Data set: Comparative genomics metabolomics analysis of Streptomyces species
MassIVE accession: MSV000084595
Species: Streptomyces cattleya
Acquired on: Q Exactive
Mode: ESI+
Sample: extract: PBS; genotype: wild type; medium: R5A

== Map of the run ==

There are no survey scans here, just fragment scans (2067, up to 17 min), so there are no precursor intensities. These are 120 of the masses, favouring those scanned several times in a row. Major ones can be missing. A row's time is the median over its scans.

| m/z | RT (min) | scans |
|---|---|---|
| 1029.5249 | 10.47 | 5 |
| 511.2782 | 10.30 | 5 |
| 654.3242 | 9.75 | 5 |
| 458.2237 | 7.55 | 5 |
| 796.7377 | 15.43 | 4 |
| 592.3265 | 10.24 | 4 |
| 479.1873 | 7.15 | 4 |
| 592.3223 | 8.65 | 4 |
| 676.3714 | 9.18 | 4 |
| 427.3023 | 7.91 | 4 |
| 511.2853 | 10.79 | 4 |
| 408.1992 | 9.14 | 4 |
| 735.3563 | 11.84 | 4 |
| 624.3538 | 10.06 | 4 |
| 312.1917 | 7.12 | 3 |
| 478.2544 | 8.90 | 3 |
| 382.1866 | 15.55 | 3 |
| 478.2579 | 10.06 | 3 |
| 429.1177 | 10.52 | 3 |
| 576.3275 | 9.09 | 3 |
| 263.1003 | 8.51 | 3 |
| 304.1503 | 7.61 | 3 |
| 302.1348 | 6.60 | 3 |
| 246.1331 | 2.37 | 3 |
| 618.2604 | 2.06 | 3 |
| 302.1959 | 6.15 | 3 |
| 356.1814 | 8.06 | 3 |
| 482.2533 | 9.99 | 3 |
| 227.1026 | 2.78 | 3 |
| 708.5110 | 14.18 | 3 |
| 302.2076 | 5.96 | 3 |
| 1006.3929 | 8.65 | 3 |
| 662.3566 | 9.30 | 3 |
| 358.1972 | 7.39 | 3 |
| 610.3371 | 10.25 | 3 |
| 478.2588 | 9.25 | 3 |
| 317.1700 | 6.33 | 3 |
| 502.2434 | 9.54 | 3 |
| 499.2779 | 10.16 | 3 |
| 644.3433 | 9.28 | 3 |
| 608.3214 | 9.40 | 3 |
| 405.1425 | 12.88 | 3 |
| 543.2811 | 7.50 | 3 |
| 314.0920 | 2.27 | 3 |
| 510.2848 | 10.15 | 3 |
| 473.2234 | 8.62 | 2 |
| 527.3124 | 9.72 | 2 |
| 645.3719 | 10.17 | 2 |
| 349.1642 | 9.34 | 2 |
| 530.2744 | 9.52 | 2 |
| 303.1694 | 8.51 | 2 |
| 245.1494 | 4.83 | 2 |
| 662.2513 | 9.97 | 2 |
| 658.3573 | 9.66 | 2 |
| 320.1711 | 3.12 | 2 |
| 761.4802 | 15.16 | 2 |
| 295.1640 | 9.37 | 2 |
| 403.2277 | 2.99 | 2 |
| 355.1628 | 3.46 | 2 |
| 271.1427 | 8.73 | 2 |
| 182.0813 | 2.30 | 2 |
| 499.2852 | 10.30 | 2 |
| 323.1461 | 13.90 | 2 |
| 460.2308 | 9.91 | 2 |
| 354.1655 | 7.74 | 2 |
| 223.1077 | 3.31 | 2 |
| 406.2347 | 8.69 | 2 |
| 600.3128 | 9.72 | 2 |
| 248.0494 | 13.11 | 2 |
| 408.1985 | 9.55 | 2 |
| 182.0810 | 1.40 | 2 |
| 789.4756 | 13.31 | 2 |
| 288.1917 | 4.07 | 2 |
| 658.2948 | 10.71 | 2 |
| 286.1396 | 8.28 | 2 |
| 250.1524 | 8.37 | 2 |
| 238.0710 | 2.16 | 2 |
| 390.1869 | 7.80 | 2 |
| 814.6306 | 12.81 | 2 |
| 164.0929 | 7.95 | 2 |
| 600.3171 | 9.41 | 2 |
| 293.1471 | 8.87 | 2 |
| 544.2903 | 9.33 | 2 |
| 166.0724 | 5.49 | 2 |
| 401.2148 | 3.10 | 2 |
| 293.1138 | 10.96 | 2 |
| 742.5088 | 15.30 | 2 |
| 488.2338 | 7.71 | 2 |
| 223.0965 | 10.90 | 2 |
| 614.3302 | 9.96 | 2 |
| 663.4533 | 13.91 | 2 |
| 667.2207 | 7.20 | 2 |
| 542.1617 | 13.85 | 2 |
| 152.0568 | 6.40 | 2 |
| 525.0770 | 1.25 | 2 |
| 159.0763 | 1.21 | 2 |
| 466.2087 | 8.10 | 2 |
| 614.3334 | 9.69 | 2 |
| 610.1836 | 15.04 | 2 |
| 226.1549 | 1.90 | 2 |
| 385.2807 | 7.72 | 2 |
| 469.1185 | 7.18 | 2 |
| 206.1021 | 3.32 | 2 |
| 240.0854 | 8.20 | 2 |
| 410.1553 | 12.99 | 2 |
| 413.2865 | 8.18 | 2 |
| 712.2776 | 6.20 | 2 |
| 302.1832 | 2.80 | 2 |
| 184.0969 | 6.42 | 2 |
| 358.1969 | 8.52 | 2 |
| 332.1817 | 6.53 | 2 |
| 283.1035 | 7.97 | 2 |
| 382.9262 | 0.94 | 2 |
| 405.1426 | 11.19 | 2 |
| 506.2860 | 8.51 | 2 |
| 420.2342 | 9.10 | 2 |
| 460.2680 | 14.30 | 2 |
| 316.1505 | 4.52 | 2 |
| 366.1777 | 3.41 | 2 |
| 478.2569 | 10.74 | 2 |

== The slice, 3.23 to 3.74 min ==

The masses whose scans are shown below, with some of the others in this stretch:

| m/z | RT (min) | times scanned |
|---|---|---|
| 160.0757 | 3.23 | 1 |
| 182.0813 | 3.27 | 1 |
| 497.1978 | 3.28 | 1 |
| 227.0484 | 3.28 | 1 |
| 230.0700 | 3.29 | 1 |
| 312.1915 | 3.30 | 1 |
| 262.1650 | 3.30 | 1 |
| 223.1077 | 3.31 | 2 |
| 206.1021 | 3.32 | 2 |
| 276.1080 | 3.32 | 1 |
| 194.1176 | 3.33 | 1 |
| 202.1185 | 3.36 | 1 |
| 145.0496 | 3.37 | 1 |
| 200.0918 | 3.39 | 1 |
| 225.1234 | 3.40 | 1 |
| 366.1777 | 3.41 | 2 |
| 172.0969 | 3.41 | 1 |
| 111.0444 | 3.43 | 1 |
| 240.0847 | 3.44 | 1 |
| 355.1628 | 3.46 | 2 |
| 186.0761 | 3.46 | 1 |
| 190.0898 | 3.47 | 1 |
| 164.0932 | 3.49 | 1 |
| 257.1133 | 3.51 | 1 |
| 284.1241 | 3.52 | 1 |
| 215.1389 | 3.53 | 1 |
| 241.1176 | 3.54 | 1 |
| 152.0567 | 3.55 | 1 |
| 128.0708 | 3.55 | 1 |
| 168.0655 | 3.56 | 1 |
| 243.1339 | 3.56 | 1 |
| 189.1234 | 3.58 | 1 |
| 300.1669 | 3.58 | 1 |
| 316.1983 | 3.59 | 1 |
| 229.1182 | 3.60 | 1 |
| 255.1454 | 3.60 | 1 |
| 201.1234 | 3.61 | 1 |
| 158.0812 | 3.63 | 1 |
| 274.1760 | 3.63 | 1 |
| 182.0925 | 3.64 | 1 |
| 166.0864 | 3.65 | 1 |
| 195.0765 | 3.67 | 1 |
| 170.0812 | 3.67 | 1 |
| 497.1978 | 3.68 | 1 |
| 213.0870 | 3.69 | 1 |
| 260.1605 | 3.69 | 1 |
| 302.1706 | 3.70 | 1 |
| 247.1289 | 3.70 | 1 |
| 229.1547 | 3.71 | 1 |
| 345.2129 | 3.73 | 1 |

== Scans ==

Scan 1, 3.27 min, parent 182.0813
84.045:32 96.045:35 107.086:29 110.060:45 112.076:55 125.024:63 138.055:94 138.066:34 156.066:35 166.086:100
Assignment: The ion is C9H12NO3+. Estimated probability 0.94.
Assigned peaks: 84.045: C4H6NO+ (loss of C5H6O2); 96.045: C5H6NO+ (loss of C4H6O2); 107.086: C8H11+ (loss of CHNO3); 110.060: C6H8NO+ (loss of C3H4O2); 112.076: C6H10NO+ (loss of C3H2O2); 125.024: C6H5O3+ (loss of C3H7N); 138.055: C7H8NO2+ (loss of C2H4O); 156.066: C7H10NO3+ (loss of C2H2)

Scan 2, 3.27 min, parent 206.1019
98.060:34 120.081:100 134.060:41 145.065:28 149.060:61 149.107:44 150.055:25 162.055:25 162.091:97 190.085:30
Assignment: Ion formula probably C8H16NO5+. Much of the strong signal is not assigned to this ion.

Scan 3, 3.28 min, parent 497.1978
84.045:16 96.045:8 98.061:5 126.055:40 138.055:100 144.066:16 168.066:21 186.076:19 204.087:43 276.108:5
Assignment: [M+H]+, C19H32N2O13, CC(=O)NC1C(OC2C(CO)OC(O)C(NC(C)=O)C2OC(C)C(=O)O)OC(CO)C(O)C1O, (NAG)(NAM)-None [level 2]. (Organic oxygen compounds / Organooxygen compounds).
Assigned peaks: 84.045: C4H6NO+; 98.061: C5H8NO+; 126.055: C6H8NO2+; 138.055: C7H8NO2+; 144.066: C6H10NO3+; 168.066: C8H10NO3+; 186.076: C8H12NO4+; 204.087: C8H14NO5+ HexNAc oxonium; 276.108: C11H18NO7+ from *C1C(CO)OC(O)C(NC(C)=O)C1OC(C)C(=O)O

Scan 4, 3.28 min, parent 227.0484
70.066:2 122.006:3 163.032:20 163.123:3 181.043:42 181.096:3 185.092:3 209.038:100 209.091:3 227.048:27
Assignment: The ion is C9H11N2O3S+. Estimated probability 0.98.
Assigned peaks: 163.032: C8H7N2S+ (loss of CH2O2 + H2O); 181.043: C8H9N2OS+ (loss of CH2O2); 209.038: C9H9N2O2S+ (loss of H2O); 227.048: precursor

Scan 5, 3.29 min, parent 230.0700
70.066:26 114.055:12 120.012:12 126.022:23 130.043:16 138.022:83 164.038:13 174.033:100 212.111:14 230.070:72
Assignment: The ion is C6H16NO6S+. Estimated probability 0.92.
Assigned peaks: 70.066: C4H8N+; 114.055: C5H8NO2+; 120.012: C3H6NO2S+; 126.022: C2H8NO3S+; 138.022: C3H8NO3S+ (loss of C3H8O3); 164.038: C5H10NO3S+; 230.070: precursor

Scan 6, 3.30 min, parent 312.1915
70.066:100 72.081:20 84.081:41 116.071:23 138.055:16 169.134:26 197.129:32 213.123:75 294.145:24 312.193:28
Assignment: [M+H]+ of C15H25N3O4; probably Val-pro-pro, CC(C)C(N)C(=O)N1CCCC1C(=O)N1CCCC1C(=O)O or a near isomer. Estimated probability 0.81.
Assigned peaks: 70.066: C4H8N+; 72.081: C4H10N+; 84.081: C5H10N+; 116.071: C5H10NO2+; 138.055: C7H8NO2+; 169.134: C9H17N2O+; 197.129: C10H17N2O2+; 213.123: C10H17N2O3+ (loss of C5H9NO); 312.193: precursor
Possible structures for C15H25N3O4 [M+H]+ (probability): Val-pro-pro, CC(C)C(N)C(=O)N1CCCC1C(=O)N1CCCC1C(=O)O 0.35; none of these 0.65

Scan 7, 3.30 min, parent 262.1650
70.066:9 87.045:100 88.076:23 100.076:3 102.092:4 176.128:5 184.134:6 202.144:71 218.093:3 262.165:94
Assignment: Likely formula C12H23NO5 ([M+H]+, ion C12H24NO5+). Estimated probability 0.96.
Assigned peaks: 70.066: C4H8N+; 87.045: C4H7O2+; 88.076: C4H10NO+; 102.092: C5H12NO+; 176.128: C8H18NO3+ (loss of C4H6O2); 184.134: C10H18NO2+ (loss of C2H6O3); 202.144: C10H20NO3+ (loss of C2H4O2); 262.165: precursor

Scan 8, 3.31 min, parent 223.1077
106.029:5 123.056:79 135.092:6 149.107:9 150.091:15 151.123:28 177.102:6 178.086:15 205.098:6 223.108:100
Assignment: The ion is C11H15N2O3+. Estimated probability 0.95.
Assigned peaks: 106.029: C6H4NO+; 123.056: C6H7N2O+; 135.092: C8H11N2+ (loss of C3H4O3); 149.107: C9H13N2+ (loss of C2H2O3); 150.091: C9H12NO+ (loss of C2H3NO2); 151.123: C9H15N2+ (loss of C2O3); 177.102: C10H13N2O+ (loss of CH2O2); 178.086: C10H12NO2+ (loss of CH3NO); 205.098: C11H13N2O2+ (loss of H2O); 223.108: precursor

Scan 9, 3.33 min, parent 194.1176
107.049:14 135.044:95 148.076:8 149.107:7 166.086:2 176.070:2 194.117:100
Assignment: The ion is C11H16NO2+. Estimated probability 1.00.
Assigned peaks: 107.049: C7H7O+ (loss of C4H9NO); 135.044: C8H7O2+ (loss of C3H9N); 148.076: C9H10NO+ (loss of C2H6O); 194.117: precursor

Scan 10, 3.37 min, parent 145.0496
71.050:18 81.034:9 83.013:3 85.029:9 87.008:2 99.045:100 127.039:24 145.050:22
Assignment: The ion is C6H9O4+. Estimated probability 1.00.
Assigned peaks: 71.050: C4H7O+ (loss of C2H2O3); 81.034: C5H5O+ (loss of CH2O2 + H2O); 85.029: C4H5O2+ (loss of C2H4O2); 99.045: C5H7O2+ (loss of CH2O2); 127.039: C6H7O3+ (loss of H2O); 145.050: precursor

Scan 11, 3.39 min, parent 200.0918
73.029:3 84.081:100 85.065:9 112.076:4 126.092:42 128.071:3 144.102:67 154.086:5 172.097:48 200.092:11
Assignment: The ion is C9H14NO4+. Estimated probability 0.99.
Assigned peaks: 84.081: C5H10N+; 85.065: C5H9O+; 112.076: C6H10NO+ (loss of C3H4O3); 126.092: C7H12NO+ (loss of C2H2O3); 144.102: C7H14NO2+ (loss of C2O2); 154.086: C8H12NO2+ (loss of CH2O2); 172.097: C8H14NO3+ (loss of CO); 200.092: precursor
Possible structures for C9H13NO4 [M+H]+ (probability): 1-(2-oxopropanoyl)piperidine-2-carboxylic acid, CC(=O)C(=O)N1CCCCC1C(=O)O 0.16; none of these 0.84

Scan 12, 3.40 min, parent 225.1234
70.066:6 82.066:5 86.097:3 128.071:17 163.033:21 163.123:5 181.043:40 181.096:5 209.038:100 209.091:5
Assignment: Ion formula probably C11H17N2O3+. Another ion of the same compound would help confirm this. Much of the strong signal is not assigned to this ion.

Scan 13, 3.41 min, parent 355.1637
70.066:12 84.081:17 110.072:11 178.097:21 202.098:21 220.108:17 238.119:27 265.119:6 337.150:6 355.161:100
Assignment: Low-mass fragments fit 110.072 C5H8N3+, 84.081 C5H10N+, 70.066 C4H8N+. Possible markers: 110.072 (histidine immonium), 84.081 (lysine or pipecolate immonium), 70.066 (proline immonium).

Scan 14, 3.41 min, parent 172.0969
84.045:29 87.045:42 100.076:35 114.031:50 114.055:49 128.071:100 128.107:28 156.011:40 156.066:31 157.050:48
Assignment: The ion is C8H14NO3+. Estimated probability 0.99.
Assigned peaks: 84.045: C4H6NO+ (loss of C4H8O2); 87.045: C4H7O2+ (loss of C4H7NO); 100.076: C5H10NO+ (loss of C3H4O2); 114.055: C5H8NO2+ (loss of C3H6O); 128.071: C6H10NO2+ (loss of C2H4O); 128.107: C7H14NO+ (loss of CO2); 156.066: C7H10NO3+ (loss of CH4)

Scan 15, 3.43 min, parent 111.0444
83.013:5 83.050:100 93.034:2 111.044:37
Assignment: Likely formula C6H6O2 ([M+H]+, ion C6H7O2+). Estimated probability 0.85.
Assigned peaks: 83.013: C4H3O2+ (loss of C2H4); 83.050: C5H7O+ (loss of CO); 111.044: precursor
Possible structures for C6H6O2 [M+H]+ (probability): 5-Methylfurfural, Cc1ccc(C=O)o1 0.19; 2-Furanacetaldehyde, O=CCc1ccco1 0.06; Hydroquinone, Oc1ccc(O)cc1 0.05; Resorcinol, Oc1cccc(O)c1 0.03; 4-methylfuran-2-carbaldehyde, Cc1coc(C=O)c1 0.03; none of these 0.64

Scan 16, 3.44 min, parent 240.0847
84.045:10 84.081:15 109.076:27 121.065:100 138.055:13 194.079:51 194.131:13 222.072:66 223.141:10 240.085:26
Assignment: Precursor loses CH2O2 to 194.079. Low-mass fragments fit 109.076 C6H9N2+, 84.081 C5H10N+, 84.045 C4H6NO+. Possible markers: 84.081 (lysine or pipecolate immonium).

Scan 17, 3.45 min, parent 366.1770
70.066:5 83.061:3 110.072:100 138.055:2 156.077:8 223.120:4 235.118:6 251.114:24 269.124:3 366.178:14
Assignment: Level 4: C16H23N5O5 | [M+H]+.
Assigned peaks: 70.066: C4H8N+; 110.072: C5H8N3+; 156.077: C6H10N3O2+; 235.118: C11H15N4O2+; 251.114: C11H15N4O3+; 366.178: precursor

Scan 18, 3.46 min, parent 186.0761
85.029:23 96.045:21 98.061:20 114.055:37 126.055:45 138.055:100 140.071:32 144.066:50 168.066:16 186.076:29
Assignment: The ion is C8H12NO4+. Estimated probability 1.00.
Assigned peaks: 85.029: C4H5O2+; 96.045: C5H6NO+ (loss of C3H6O3); 98.061: C5H8NO+ (loss of C3H4O3); 114.055: C5H8NO2+ (loss of C3H4O2); 126.055: C6H8NO2+ (loss of C2H4O2); 138.055: C7H8NO2+ (loss of CH4O2); 140.071: C7H10NO2+ (loss of CH2O2); 144.066: C6H10NO3+ (loss of C2H2O); 168.066: C8H10NO3+ (loss of H2O); 186.076: precursor

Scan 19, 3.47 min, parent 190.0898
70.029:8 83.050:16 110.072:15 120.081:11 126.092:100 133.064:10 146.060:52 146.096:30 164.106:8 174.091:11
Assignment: Ion formula probably C8H16NO2S+. Estimated probability 0.58.
Assigned peaks: 70.029: C3H4NO+; 83.050: C5H7O+; 120.081: C8H10N+; 126.092: C7H12NO+ (loss of CH4OS)

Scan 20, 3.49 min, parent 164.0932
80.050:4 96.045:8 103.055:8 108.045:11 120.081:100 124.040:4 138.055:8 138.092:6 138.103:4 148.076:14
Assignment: Low-mass fragments fit 120.081 C8H10N+, 108.045 C6H6NO+, 103.055 C8H7+, 96.045 C5H6NO+. Possible markers: 120.081 (phenylalanine immonium).

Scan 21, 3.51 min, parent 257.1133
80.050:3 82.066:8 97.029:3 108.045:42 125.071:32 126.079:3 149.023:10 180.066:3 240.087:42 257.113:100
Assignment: Likely formula C11H16N2O5 ([M+H]+, ion C11H17N2O5+). Estimated probability 0.88.
Assigned peaks: 80.050: C5H6N+; 82.066: C5H8N+; 97.029: C5H5O2+; 108.045: C6H6NO+; 125.071: C6H9N2O+; 149.023: C8H5O3+; 180.066: C9H10NO3+ (loss of C2H7NO2); 240.087: C11H14NO5+ (loss of NH3); 257.113: precursor
Possible structures for C11H16N2O5 [M+H]+ (probability): 1-(beta-Ribofuranosyl)-1,4-dihydronicotinamide, NC(=O)C1=CN(C2OC(CO)C(O)C2O)C=CC1 0.46; NC(=O)C1=CN(C2(O)COC(CO)C2O)C=CC1 0.03; none of these 0.51

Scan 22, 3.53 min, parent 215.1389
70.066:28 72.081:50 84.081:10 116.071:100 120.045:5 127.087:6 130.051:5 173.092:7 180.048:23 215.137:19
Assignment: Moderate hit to Valylproline, CC(C)C(N)C(=O)N1CCCC1C(=O)O; C10H18N2O3 as [M+H]+. The formula is firmer than the structure.
Assigned peaks: 70.066: C4H8N+; 72.081: C4H10N+; 84.081: C5H10N+; 116.071: C5H10NO2+ (loss of C5H9NO); 127.087: C6H11N2O+ (loss of C4H8O2); 215.137: precursor

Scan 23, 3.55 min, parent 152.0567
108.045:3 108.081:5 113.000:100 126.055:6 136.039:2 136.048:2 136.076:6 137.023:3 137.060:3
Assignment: Ion formula probably C5H6N5O+. A better scan would help confirm this. Much of the strong signal is not assigned to this ion.

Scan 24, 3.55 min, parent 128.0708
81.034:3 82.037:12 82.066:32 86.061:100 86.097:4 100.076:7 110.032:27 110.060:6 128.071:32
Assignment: The ion is C6H10NO2+. Estimated probability 0.98.
Assigned peaks: 82.066: C5H8N+ (loss of CH2O2); 86.061: C4H8NO+ (loss of C2H2O); 100.076: C5H10NO+ (loss of CO); 110.060: C6H8NO+ (loss of H2O); 128.071: precursor

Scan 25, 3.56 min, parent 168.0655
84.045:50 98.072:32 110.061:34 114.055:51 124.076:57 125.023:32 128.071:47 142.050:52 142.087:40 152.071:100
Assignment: The ion is C8H10NO3+. Estimated probability 0.99.
Assigned peaks: 84.045: C4H6NO+ (loss of C4H4O2); 110.061: C6H8NO+ (loss of C2H2O2); 114.055: C5H8NO2+ (loss of C3H2O); 124.076: C7H10NO+ (loss of CO2); 125.023: C6H5O3+ (loss of C2H5N); 142.050: C6H8NO3+ (loss of C2H2)

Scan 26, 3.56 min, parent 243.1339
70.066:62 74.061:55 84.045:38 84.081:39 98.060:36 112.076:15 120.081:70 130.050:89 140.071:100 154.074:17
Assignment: Likely formula C11H18N2O4 ([M+H]+, ion C11H19N2O4+). Estimated probability 0.80. Class: Carboxylic acids and derivatives.
Assigned peaks: 70.066: C4H8N+; 74.061: C3H8NO+; 84.045: C4H6NO+; 84.081: C5H10N+; 98.060: C5H8NO+; 112.076: C6H10NO+; 120.081: C8H10N+; 130.050: C5H8NO3+; 140.071: C7H10NO2+; 154.074: C7H10N2O2+•

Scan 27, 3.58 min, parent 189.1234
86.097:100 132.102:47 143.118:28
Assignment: Likely formula C8H16N2O3 ([M+H]+, ion C8H17N2O3+). Estimated probability 0.98. Class: Carboxylic acids and derivatives.
Assigned peaks: 86.097: C5H12N+; 132.102: C6H14NO2+ (loss of C2H3NO); 143.118: C7H15N2O+ (loss of CH2O2)
Possible structures for C8H16N2O3 [M+H]+ (probability): Gly-Ile, CCC(C)C(NC(=O)CN)C(=O)O 0.16; Gly-Leu, CC(C)CC(NC(=O)CN)C(=O)O 0.12; none of these 0.72

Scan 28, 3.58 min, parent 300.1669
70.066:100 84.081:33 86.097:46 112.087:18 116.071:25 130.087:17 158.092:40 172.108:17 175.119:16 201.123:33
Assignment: Ion formula probably C12H22N5O4+. Estimated probability 0.53.
Assigned peaks: 70.066: C4H8N+; 84.081: C5H10N+; 86.097: C5H12N+; 112.087: C5H10N3+; 116.071: C5H10NO2+; 130.087: C6H12NO2+; 158.092: C6H12N3O2+; 172.108: C7H14N3O2+; 175.119: C6H15N4O2+; 201.123: C9H17N2O3+ (loss of C3H5N3O)

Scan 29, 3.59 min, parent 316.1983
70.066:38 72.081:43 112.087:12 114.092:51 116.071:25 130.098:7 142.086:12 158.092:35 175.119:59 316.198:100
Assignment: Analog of isoleucylarginine (CCC(C)C(N)C(=O)NC(CCCN=C(N)N)C(=O)O); mass difference +27.9949, +CO. (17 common, 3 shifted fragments) Likely C13H25N5O4, observed as [M+H]+. The formula is firmer than the structure.
Assigned peaks: 70.066: C4H8N+; 72.081: C4H10N+; 112.087: C5H10N3+; 114.092: C6H12NO+; 116.071: C5H10NO2+; 130.098: C5H12N3O+; 158.092: C6H12N3O2+; 175.119: C6H15N4O2+; 316.198: precursor

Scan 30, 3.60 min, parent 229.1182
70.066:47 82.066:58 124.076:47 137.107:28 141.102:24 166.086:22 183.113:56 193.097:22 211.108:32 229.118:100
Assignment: The ion is C10H17N2O4+. Estimated probability 0.99. Class: Carboxylic acids and derivatives.
Assigned peaks: 70.066: C4H8N+; 82.066: C5H8N+; 124.076: C7H10NO+; 137.107: C8H13N2+ (loss of C2H4O4); 141.102: C7H13N2O+ (loss of C3H4O3); 166.086: C9H12NO2+ (loss of CH5NO2); 183.113: C9H15N2O2+ (loss of CH2O2); 193.097: C10H13N2O2+ (loss of 2 H2O); 211.108: C10H15N2O3+ (loss of H2O); 229.118: precursor

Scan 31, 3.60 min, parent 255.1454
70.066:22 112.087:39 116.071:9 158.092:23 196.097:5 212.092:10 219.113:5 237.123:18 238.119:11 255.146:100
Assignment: Likely formula C11H18N4O3 ([M+H]+, ion C11H19N4O3+). Estimated probability 0.94. Class: Carboxylic acids and derivatives.
Assigned peaks: 70.066: C4H8N+; 112.087: C5H10N3+; 116.071: C5H10NO2+; 158.092: C6H12N3O2+ (loss of C5H7NO); 196.097: C10H14NO3+ (loss of CH5N3); 212.092: C8H12N4O3+•; 238.119: C11H16N3O3+ (loss of NH3); 255.146: precursor

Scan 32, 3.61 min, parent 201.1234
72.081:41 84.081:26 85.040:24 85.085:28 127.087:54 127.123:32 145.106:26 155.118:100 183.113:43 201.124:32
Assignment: The ion is C9H17N2O3+. May be an in-source fragment. Estimated probability 1.00.
Assigned peaks: 72.081: C4H10N+; 84.081: C5H10N+; 85.040: C3H5N2O+; 127.087: C6H11N2O+ (loss of C3H6O2); 127.123: C7H15N2+ (loss of C2H2O3); 155.118: C8H15N2O+ (loss of CH2O2); 183.113: C9H15N2O2+ (loss of H2O); 201.124: precursor

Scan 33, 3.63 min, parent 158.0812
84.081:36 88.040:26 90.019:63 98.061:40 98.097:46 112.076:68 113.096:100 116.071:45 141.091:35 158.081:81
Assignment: The ion is C7H12NO3+. Estimated probability 0.99.
Assigned peaks: 84.081: C5H10N+ (loss of C2H2O3); 88.040: C3H6NO2+ (loss of C4H6O); 90.019: C2H4NO3+ (loss of C5H8); 98.061: C5H8NO+ (loss of C2H4O2); 112.076: C6H10NO+ (loss of CH2O2); 116.071: C5H10NO2+ (loss of C2H2O); 158.081: precursor

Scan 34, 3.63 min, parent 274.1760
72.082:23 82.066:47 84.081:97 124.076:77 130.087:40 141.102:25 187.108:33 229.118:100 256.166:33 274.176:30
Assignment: Likely formula C12H23N3O4 ([M+H]+, ion C12H24N3O4+). Estimated probability 0.72.
Assigned peaks: 72.082: C4H10N+; 82.066: C5H8N+; 84.081: C5H10N+; 124.076: C7H10NO+; 130.087: C6H12NO2+; 141.102: C7H13N2O+; 187.108: C8H15N2O3+ (loss of C4H9NO); 229.118: C10H17N2O4+ (loss of C2H7N); 256.166: C12H22N3O3+ (loss of H2O); 274.176: precursor

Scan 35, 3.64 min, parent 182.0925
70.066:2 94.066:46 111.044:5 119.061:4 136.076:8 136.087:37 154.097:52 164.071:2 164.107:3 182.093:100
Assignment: Likely formula C8H11N3O2 ([M+H]+, ion C8H12N3O2+). Estimated probability 0.95. Class: Diazines.
Assigned peaks: 70.066: C4H8N+; 94.066: C6H8N+ (loss of C2H4N2O2); 111.044: C6H7O2+ (loss of C2H5N3); 119.061: C7H7N2+ (loss of CH5NO2); 136.087: C7H10N3+ (loss of CH2O2); 154.097: C7H12N3O+ (loss of CO); 182.093: precursor
Possible structures for C8H11N3O2 [M+H]+ (probability): 2-amino-6-propan-2-ylpyrimidine-4-carboxylic acid, CC(C)c1cc(C(=O)O)nc(N)n1 0.31; CCCc1cc(C(=O)O)nc(N)n1 (in silico) 0.05; none of these 0.64

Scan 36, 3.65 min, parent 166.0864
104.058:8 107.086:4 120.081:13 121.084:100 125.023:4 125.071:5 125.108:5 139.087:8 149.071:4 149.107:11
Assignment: Likely formula C9H11NO2 ([M+H]+, ion C9H12NO2+). Much of the strong signal is not assigned to this ion.

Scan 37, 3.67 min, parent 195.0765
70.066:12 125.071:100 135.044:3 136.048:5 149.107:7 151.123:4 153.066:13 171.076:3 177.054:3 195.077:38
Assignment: The ion is C9H11N2O3+. Estimated probability 1.00.
Assigned peaks: 70.066: C4H8N+; 125.071: C6H9N2O+ (loss of C3H2O2); 153.066: C7H9N2O2+ (loss of C2H2O); 195.077: precursor

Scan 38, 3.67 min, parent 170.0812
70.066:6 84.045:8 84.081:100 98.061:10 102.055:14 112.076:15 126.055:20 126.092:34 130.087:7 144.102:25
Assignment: The ion is C8H12NO3+. Estimated probability 0.98.
Assigned peaks: 70.066: C4H8N+; 84.045: C4H6NO+ (loss of C4H6O2); 84.081: C5H10N+ (loss of C3H2O3); 98.061: C5H8NO+ (loss of C3H4O2); 102.055: C4H8NO2+ (loss of C4H4O); 112.076: C6H10NO+ (loss of C2H2O2); 126.055: C6H8NO2+ (loss of C2H4O); 126.092: C7H12NO+ (loss of CO2)

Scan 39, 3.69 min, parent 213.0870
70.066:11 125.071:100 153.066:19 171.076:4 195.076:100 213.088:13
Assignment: [M+H]+ of C9H12N2O4; a weak lead is O=C(O)CC1NC(=O)C2CCCN2C1=O or something close to it. Estimated probability 0.57. Class: Carboxylic acids and derivatives.
Assigned peaks: 70.066: C4H8N+; 125.071: C6H9N2O+ (loss of C3H4O3); 153.066: C7H9N2O2+ (loss of C2H4O2); 195.076: C9H11N2O3+ (loss of H2O); 213.088: precursor

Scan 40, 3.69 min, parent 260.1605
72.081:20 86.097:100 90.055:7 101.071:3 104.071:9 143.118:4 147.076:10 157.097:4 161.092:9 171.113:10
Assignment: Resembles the [M+H]+ spectrum of Leu-Glu (CC(C)CC(N)C(=O)NC(CCC(=O)O)C(=O)O, m/z 261.1445); the precursor differs by +HN -O. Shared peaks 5, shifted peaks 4. Likely C11H21N3O4, observed as [M+H]+. The link is tentative.
Assigned peaks: 72.081: C4H10N+; 86.097: C5H12N+; 101.071: C4H9N2O+; 143.118: C7H15N2O+; 147.076: C5H11N2O3+; 161.092: C6H13N2O3+ (loss of C5H9NO); 171.113: C8H15N2O2+ (loss of C3H7NO2)

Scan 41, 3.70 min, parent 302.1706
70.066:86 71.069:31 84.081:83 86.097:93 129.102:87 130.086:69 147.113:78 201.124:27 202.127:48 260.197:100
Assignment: Ion formula probably C13H24N3O5+. Estimated probability 0.60.
Assigned peaks: 70.066: C4H8N+; 84.081: C5H10N+; 86.097: C5H12N+; 129.102: C6H13N2O+; 130.086: C6H12NO2+; 147.113: C6H15N2O2+; 201.124: C9H17N2O3+

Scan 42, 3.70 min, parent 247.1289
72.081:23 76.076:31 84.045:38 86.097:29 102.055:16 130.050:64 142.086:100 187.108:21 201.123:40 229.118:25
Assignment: Likely formula C10H18N2O5 ([M+H]+, ion C10H19N2O5+). Estimated probability 0.94.
Assigned peaks: 72.081: C4H10N+; 76.076: C3H10NO+; 84.045: C4H6NO+; 86.097: C5H12N+; 102.055: C4H8NO2+; 130.050: C5H8NO3+; 142.086: C7H12NO2+; 187.108: C8H15N2O3+ (loss of C2H4O2); 201.123: C9H17N2O3+ (loss of CH2O2); 229.118: C10H17N2O4+ (loss of H2O)

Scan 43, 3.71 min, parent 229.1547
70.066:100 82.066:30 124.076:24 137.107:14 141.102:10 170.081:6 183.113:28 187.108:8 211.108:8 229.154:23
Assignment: Likely formula C11H20N2O3 ([M+H]+, ion C11H21N2O3+). Estimated probability 0.99.
Assigned peaks: 70.066: C4H8N+; 82.066: C5H8N+; 124.076: C7H10NO+; 137.107: C8H13N2+ (loss of C3H8O3); 141.102: C7H13N2O+ (loss of C4H8O2); 170.081: C8H12NO3+ (loss of C3H9N); 183.113: C9H15N2O2+ (loss of C2H6O); 187.108: C8H15N2O3+ (loss of C3H6); 229.154: precursor

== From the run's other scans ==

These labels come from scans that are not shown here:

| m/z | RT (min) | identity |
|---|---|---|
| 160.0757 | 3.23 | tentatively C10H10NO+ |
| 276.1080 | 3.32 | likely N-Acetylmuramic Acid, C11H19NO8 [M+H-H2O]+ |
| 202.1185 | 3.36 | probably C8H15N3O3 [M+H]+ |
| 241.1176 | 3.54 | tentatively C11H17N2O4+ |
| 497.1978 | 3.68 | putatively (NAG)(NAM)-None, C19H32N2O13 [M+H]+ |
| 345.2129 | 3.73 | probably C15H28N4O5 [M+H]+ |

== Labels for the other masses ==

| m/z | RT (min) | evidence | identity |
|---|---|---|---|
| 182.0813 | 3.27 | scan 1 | C9H12NO3+ |
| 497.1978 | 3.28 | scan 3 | putatively (NAG)(NAM)-None, C19H32N2O13 [M+H]+ |
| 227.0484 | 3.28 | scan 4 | C9H11N2O3S+ |
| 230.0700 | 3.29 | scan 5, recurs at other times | C6H16NO6S+ (perhaps background, or a peak's tail) |
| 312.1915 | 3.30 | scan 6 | likely Val-pro-pro or an isomer, C15H25N3O4 [M+H]+ |
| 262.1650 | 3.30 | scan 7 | probably C12H23NO5 [M+H]+ |
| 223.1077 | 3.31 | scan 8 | C11H15N2O3+ |
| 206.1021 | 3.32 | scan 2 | tentatively C8H16NO5+ (the spectrum may be mixed) |
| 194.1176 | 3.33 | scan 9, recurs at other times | C11H16NO2+ (perhaps background, or a peak's tail) |
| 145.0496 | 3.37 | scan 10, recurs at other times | C6H9O4+ (perhaps background, or a peak's tail) |
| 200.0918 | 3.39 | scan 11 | C9H14NO4+ |
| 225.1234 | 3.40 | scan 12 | tentatively C11H17N2O3+ (the spectrum may be mixed) |
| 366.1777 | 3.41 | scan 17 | probably C16H23N5O5 [M+H]+ |
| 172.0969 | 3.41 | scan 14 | C8H14NO3+ |
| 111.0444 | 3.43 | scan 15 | probably C6H6O2 [M+H]+ |
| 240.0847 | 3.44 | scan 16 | unknown |
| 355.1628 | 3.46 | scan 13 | unknown |
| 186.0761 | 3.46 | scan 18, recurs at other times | C8H12NO4+ (perhaps background, or a peak's tail) |
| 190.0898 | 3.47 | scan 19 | tentatively C8H16NO2S+ |
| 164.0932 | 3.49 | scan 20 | unknown |
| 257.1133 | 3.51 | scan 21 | probably C11H16N2O5 [M+H]+ |
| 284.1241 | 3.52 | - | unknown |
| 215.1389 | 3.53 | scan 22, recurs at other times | tentatively Valylproline or an isomer, C10H18N2O3 [M+H]+ (perhaps background, or a peak's tail) |
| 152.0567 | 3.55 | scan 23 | tentatively C5H6N5O+ (the spectrum may be mixed) |
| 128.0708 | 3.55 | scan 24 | C6H10NO2+ |
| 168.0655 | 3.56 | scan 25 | C8H10NO3+ |
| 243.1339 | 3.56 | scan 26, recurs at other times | probably C11H18N2O4 [M+H]+ (perhaps background, or a peak's tail) |
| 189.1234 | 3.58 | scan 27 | probably C8H16N2O3 [M+H]+ |
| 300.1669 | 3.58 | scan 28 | tentatively C12H22N5O4+ |
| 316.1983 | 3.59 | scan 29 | probably C13H25N5O4 [M+H]+ |
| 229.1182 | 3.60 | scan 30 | C10H17N2O4+ |
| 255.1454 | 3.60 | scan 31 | probably C11H18N4O3 [M+H]+ |
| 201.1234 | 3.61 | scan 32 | C9H17N2O3+ |
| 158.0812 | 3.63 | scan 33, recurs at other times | C7H12NO3+ (perhaps background, or a peak's tail) |
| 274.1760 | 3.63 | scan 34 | probably C12H23N3O4 [M+H]+ |
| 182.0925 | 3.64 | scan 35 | probably C8H11N3O2 [M+H]+ |
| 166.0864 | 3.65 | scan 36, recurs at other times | probably C9H11NO2 [M+H]+ (the spectrum may be mixed) (perhaps background, or a peak's tail) |
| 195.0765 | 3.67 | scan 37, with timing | probably [M+H-H2O]+ of the molecule that gives 213.0870 (tentatively O=C(O)CC1NC(=O)C2CCCN2C1=O or an isomer) |
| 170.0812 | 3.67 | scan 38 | C8H12NO3+ |
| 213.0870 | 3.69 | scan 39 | tentatively O=C(O)CC1NC(=O)C2CCCN2C1=O or an isomer, C9H12N2O4 [M+H]+ |
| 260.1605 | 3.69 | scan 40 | probably C11H21N3O4 [M+H]+ |
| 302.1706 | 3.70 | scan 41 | tentatively C13H24N3O5+ |
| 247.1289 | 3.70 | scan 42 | probably C10H18N2O5 [M+H]+ |
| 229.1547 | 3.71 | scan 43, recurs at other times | probably C11H20N2O3 [M+H]+ (perhaps background, or a peak's tail) |

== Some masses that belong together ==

- At 3.69 min, 2 masses probably come from one molecule, tentatively O=C(O)CC1NC(=O)C2CCCN2C1=O or an isomer (C9H12N2O4): 213.0870 [M+H]+ and 195.0765 [M+H-H2O]+.